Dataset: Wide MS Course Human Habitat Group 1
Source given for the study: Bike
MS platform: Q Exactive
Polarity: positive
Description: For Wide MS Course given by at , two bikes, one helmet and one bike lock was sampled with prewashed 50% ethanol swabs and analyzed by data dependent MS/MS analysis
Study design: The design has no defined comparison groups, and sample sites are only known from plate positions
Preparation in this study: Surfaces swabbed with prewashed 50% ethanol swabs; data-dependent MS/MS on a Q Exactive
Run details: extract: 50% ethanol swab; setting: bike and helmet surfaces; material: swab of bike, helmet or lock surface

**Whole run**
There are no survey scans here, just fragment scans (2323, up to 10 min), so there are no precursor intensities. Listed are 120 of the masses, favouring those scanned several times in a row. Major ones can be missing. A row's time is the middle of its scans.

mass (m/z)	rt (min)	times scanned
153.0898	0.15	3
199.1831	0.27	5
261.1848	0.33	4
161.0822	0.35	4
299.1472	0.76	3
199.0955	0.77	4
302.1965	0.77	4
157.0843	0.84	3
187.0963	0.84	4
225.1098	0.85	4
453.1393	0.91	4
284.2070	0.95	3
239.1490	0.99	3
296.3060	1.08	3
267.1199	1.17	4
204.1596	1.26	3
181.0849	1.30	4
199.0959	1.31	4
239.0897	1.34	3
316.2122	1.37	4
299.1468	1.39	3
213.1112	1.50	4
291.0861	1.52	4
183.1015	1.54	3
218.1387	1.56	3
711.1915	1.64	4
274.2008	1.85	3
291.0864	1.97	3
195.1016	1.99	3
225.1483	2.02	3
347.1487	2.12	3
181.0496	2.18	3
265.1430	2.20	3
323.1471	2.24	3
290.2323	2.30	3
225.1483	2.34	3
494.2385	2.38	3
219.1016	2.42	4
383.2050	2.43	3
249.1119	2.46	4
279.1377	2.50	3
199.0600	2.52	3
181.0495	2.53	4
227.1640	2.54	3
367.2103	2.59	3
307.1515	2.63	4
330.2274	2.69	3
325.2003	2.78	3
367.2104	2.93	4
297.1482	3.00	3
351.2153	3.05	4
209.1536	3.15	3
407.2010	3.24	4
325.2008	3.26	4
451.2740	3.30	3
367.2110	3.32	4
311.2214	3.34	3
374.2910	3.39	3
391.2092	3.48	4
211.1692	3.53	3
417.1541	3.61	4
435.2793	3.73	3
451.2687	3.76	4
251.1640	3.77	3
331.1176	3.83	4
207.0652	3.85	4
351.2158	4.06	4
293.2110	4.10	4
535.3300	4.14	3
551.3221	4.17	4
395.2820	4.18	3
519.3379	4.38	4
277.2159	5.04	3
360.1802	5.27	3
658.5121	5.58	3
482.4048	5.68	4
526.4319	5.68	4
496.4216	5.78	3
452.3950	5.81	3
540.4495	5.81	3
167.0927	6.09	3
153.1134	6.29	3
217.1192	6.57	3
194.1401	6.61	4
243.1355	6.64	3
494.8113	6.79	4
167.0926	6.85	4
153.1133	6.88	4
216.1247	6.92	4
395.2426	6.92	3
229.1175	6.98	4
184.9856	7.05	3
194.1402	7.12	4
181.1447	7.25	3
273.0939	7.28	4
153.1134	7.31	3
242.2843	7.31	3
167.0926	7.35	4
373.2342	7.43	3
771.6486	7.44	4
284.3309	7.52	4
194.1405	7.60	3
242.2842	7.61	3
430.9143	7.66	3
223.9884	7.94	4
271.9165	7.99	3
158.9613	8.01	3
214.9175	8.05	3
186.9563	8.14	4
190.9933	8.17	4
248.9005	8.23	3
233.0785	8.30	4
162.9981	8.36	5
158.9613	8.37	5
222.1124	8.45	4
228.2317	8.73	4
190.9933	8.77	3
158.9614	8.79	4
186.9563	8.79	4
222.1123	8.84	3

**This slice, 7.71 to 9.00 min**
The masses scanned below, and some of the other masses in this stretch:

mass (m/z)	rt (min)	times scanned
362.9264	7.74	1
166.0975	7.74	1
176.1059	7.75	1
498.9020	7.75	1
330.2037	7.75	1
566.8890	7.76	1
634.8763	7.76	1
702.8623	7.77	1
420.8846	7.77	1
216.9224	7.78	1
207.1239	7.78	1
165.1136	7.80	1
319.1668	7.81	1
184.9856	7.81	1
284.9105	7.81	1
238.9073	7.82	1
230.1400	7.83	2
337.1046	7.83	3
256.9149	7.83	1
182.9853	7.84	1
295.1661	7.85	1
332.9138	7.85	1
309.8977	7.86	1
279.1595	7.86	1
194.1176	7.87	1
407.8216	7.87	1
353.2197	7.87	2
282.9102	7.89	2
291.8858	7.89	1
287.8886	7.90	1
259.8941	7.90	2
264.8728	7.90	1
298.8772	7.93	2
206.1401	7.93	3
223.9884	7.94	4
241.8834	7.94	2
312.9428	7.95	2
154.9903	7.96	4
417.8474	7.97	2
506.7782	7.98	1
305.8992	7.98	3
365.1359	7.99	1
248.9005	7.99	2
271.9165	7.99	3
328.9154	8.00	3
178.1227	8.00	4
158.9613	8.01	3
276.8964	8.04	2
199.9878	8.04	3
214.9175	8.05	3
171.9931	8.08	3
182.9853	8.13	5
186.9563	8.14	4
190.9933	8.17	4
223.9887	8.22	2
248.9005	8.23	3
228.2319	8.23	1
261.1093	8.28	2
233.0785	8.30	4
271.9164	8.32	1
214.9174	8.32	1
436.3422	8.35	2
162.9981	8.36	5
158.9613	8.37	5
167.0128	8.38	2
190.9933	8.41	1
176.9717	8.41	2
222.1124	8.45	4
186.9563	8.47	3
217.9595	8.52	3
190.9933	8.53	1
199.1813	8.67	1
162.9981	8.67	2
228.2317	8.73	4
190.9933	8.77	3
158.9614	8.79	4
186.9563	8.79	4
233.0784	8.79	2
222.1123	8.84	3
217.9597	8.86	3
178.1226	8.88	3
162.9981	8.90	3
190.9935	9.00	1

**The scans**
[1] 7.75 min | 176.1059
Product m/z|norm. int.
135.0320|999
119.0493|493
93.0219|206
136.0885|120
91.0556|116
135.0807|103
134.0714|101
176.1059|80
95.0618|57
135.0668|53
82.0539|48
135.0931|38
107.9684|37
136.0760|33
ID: Likely formula C11H13NO ([M+H]+, ion C11H14NO+).

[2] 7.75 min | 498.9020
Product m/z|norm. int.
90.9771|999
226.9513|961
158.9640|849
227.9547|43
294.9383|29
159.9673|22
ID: Likely salt cluster ion.

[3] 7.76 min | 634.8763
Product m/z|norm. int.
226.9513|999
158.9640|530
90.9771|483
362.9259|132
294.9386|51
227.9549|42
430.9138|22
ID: Likely salt cluster ion.

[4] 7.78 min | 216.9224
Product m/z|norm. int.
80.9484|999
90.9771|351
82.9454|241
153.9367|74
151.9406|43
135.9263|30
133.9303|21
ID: Likely salt cluster ion: C2O2ClF3Na3+.

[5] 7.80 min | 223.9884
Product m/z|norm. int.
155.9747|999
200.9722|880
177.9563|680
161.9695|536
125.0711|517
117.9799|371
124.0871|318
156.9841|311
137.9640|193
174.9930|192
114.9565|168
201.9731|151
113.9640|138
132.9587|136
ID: Likely inorganic or metal-containing ion.

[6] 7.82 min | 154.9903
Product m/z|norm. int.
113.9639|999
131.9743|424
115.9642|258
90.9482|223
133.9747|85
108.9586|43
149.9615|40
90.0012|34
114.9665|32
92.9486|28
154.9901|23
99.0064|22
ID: Likely inorganic or metal-containing ion.

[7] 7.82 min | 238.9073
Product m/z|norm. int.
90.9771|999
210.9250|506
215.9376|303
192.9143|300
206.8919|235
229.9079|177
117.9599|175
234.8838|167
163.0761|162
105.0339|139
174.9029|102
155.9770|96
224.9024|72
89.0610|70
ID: Likely inorganic or metal-containing ion.

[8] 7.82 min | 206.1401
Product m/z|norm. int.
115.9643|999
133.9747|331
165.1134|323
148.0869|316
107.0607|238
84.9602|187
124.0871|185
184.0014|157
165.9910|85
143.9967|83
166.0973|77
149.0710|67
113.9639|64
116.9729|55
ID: Best ion formula, uncertain: C10H16N5+. This scan alone may not settle the call. Some main peaks are unassigned, so the spectrum may be mixed.

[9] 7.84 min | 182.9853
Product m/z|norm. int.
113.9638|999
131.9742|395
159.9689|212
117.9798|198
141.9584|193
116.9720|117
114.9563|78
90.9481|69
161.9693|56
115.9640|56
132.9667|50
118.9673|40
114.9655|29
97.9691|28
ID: Likely inorganic or metal-containing ion.

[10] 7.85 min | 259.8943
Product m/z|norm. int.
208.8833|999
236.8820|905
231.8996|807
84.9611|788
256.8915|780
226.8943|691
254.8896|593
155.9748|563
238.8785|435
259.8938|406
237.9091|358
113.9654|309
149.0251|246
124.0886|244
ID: Likely inorganic or metal-containing ion.

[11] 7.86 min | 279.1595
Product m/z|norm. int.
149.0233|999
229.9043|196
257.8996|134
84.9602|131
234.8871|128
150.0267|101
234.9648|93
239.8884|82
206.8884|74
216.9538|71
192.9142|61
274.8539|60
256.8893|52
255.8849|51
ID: Composition C16H23O4+; not identified further. Likely class: Benzene and substituted derivatives. This scan alone may not settle the call.
Possible structures for C16H22O4 [M+H]+ (probability):
Diisobutyl phthalate, CC(C)COC(=O)c1ccccc1C(=O)OCC(C)C (0.05)
Dibutyl phthalate, CCCCOC(=O)c1ccccc1C(=O)OCCCC (0.04)
Octyl hydrogen phthalate, CCCCCCCCOC(=O)c1ccccc1C(=O)O (0.03)
not listed (0.88)
Peaks:
149.0233 C8H5O3+ loss of C8H18O

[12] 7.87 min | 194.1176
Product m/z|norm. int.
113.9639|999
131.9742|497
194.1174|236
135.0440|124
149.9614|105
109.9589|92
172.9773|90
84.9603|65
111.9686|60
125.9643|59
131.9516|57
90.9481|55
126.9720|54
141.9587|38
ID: Best ion formula, uncertain: C11H16NO2+. Some main peaks are unassigned, so the spectrum may be mixed.

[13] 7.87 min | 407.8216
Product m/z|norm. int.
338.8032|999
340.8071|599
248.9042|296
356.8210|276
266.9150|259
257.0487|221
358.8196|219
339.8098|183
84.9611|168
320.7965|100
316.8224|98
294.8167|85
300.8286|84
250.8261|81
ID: Likely inorganic or metal-containing ion.

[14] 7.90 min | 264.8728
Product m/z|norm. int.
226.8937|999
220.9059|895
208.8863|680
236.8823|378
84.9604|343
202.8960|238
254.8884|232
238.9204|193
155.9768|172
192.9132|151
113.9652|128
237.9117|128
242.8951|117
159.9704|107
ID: Likely inorganic or metal-containing ion.

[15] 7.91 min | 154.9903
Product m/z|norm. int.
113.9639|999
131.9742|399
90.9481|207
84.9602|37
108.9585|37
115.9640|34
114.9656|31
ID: Likely inorganic or metal-containing ion.

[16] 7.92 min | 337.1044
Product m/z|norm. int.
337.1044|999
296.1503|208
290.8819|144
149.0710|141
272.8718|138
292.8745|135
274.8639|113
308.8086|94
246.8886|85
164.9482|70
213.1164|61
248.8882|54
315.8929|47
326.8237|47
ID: Composition C18H18NaO5+; not identified further. This ion alone may not settle the call.

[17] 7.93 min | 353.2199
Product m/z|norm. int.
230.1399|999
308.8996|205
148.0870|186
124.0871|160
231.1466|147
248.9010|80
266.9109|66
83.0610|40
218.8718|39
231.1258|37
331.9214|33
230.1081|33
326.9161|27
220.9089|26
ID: Likely magnesium adduct ion: MgC13H35N3O4S+.

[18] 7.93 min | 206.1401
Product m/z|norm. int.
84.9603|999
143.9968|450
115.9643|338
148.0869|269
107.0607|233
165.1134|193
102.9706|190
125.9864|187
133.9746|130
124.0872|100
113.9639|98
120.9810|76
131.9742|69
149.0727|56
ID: Best ion formula, uncertain: C10H16N5+. This scan alone may not settle the call. Some main peaks are unassigned, so the spectrum may be mixed.

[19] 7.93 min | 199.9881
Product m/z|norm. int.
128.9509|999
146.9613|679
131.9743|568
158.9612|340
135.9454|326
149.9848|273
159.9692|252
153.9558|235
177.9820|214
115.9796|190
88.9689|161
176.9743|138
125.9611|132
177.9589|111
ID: Likely inorganic or metal-containing ion.

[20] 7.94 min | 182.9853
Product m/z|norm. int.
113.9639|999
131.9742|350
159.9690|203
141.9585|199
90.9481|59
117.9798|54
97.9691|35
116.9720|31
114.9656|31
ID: Likely inorganic or metal-containing ion.

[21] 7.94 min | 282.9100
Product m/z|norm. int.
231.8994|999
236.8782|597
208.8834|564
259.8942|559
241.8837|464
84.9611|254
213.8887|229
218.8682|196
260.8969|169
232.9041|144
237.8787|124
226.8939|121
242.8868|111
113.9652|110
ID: Likely inorganic or metal-containing ion.

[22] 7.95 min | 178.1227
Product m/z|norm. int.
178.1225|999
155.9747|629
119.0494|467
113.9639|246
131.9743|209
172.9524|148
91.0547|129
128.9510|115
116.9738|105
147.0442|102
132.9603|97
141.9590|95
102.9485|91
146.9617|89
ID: Best ion formula, uncertain: C11H16NO+.

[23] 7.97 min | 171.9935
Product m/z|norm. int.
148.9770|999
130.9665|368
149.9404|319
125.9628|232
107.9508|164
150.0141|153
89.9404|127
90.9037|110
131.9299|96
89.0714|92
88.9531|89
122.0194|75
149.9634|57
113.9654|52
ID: Likely inorganic or metal-containing ion.

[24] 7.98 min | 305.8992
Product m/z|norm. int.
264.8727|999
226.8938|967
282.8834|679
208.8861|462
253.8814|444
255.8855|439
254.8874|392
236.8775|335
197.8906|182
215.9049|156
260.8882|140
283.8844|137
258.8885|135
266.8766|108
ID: Likely inorganic or metal-containing ion.

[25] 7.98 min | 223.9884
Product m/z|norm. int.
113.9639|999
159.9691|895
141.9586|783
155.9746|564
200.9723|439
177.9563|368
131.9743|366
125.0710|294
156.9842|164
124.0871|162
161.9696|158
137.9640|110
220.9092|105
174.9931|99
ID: Likely inorganic or metal-containing ion.

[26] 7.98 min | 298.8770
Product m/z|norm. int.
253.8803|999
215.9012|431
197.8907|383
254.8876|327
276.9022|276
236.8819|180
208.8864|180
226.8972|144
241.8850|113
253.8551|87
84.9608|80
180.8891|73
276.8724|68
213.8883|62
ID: Likely inorganic or metal-containing ion.

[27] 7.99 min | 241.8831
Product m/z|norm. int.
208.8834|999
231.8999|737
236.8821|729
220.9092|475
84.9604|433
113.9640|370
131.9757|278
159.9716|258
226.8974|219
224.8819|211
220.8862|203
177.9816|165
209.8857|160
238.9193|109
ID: Likely inorganic or metal-containing ion.

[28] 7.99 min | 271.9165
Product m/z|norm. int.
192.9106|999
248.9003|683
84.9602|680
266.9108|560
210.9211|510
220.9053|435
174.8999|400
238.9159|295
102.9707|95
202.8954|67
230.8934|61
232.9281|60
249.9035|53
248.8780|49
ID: Likely inorganic or metal-containing ion.

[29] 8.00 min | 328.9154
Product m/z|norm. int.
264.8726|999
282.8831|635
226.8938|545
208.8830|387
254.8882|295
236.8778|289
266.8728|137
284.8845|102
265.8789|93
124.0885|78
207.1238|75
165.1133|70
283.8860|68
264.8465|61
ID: Likely inorganic or metal-containing ion.

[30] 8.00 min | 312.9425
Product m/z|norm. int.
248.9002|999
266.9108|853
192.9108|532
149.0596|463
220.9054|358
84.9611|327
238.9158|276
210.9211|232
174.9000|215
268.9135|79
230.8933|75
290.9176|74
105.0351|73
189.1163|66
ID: Likely inorganic or metal-containing ion.

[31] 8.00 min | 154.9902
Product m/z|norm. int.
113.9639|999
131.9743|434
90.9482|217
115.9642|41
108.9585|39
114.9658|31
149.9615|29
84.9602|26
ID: Likely inorganic or metal-containing ion.

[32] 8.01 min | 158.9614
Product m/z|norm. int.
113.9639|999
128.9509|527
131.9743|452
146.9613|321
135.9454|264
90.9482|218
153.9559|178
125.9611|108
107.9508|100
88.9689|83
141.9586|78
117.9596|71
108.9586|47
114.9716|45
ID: Likely salt cluster ion.

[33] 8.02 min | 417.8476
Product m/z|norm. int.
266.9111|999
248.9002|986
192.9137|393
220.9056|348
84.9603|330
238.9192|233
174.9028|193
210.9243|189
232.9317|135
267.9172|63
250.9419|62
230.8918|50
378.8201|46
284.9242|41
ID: Likely inorganic or metal-containing ion.

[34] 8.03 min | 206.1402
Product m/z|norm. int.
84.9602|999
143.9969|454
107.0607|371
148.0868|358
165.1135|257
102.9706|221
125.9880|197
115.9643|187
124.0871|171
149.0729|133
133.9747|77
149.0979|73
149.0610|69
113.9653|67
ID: Best ion formula, uncertain: C10H16N5+. This spectrum alone may not be enough to confirm it. Some main peaks are unassigned, so the spectrum may be mixed.

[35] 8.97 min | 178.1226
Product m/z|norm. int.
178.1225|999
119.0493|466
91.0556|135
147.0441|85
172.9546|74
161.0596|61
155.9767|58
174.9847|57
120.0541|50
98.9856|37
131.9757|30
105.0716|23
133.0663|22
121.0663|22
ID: Best ion formula, uncertain: C11H16NO+. This scan alone may not settle the call.

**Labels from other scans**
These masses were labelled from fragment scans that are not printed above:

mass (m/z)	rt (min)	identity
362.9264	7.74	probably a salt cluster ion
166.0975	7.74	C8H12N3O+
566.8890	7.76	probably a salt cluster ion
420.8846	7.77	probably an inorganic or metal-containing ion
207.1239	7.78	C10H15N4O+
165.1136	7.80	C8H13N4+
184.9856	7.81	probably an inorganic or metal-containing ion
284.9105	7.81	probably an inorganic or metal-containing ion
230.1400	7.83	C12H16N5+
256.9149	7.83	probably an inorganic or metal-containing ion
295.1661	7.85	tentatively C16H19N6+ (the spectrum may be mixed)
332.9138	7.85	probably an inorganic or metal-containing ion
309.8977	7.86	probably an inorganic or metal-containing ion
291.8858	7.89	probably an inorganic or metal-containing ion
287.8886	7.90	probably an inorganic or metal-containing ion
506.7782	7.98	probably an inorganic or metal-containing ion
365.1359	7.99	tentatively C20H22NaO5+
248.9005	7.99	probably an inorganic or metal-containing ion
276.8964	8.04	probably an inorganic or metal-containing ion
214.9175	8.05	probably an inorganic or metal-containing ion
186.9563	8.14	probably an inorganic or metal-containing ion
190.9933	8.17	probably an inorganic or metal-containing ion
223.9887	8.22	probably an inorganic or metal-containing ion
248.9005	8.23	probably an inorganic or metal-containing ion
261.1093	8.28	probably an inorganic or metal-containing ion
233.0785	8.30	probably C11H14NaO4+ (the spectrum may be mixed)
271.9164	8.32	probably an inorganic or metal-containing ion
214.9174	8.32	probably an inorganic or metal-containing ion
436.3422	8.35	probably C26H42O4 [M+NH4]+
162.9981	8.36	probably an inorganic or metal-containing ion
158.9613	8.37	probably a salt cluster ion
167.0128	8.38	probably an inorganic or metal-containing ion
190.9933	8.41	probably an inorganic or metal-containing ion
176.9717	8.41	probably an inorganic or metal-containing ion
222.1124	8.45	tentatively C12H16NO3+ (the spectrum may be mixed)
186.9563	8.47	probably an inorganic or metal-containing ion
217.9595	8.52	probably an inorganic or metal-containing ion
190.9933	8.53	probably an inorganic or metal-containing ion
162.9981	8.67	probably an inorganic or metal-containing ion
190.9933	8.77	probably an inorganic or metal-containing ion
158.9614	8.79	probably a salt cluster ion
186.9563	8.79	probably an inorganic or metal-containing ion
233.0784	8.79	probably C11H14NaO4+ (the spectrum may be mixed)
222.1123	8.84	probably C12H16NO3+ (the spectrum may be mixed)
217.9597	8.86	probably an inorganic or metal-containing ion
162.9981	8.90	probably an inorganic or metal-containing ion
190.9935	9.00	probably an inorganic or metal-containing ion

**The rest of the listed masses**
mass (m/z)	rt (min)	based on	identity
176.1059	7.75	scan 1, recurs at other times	probably C11H13NO [M+H]+ (perhaps background, or a peak's tail)
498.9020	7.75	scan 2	probably a salt cluster ion
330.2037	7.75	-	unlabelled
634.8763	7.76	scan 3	probably a salt cluster ion
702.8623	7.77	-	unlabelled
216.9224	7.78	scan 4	probably a salt cluster ion
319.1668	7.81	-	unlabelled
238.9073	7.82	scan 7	probably an inorganic or metal-containing ion
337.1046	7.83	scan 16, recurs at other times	probably C18H18NaO5+ (perhaps background, or a peak's tail)
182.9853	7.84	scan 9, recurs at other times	probably an inorganic or metal-containing ion (perhaps background, or a peak's tail)
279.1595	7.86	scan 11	probably C16H23O4+
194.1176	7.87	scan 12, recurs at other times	tentatively C11H16NO2+ (the spectrum may be mixed) (perhaps background, or a peak's tail)
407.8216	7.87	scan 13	probably an inorganic or metal-containing ion
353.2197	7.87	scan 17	probably a magnesium adduct ion
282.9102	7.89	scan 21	probably an inorganic or metal-containing ion
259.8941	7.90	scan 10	probably an inorganic or metal-containing ion
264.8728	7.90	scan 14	probably an inorganic or metal-containing ion
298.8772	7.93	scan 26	probably an inorganic or metal-containing ion
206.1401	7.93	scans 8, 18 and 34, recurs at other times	tentatively C10H16N5+ (the spectrum may be mixed) (perhaps background, or a peak's tail)
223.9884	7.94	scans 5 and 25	probably an inorganic or metal-containing ion
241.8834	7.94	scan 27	probably an inorganic or metal-containing ion
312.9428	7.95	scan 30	probably an inorganic or metal-containing ion
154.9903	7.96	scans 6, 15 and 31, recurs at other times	probably an inorganic or metal-containing ion (perhaps background, or a peak's tail)
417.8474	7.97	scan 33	probably an inorganic or metal-containing ion
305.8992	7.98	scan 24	probably an inorganic or metal-containing ion
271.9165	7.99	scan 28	probably an inorganic or metal-containing ion
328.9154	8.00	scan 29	probably an inorganic or metal-containing ion
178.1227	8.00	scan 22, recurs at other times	tentatively C11H16NO+ (perhaps background, or a peak's tail)
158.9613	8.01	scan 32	probably a salt cluster ion
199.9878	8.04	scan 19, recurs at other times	probably an inorganic or metal-containing ion (perhaps background, or a peak's tail)
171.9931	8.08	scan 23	probably an inorganic or metal-containing ion
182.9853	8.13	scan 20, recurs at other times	probably an inorganic or metal-containing ion (perhaps background, or a peak's tail)
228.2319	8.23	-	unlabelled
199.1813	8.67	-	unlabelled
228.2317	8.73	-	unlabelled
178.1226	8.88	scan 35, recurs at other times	tentatively C11H16NO+ (perhaps background, or a peak's tail)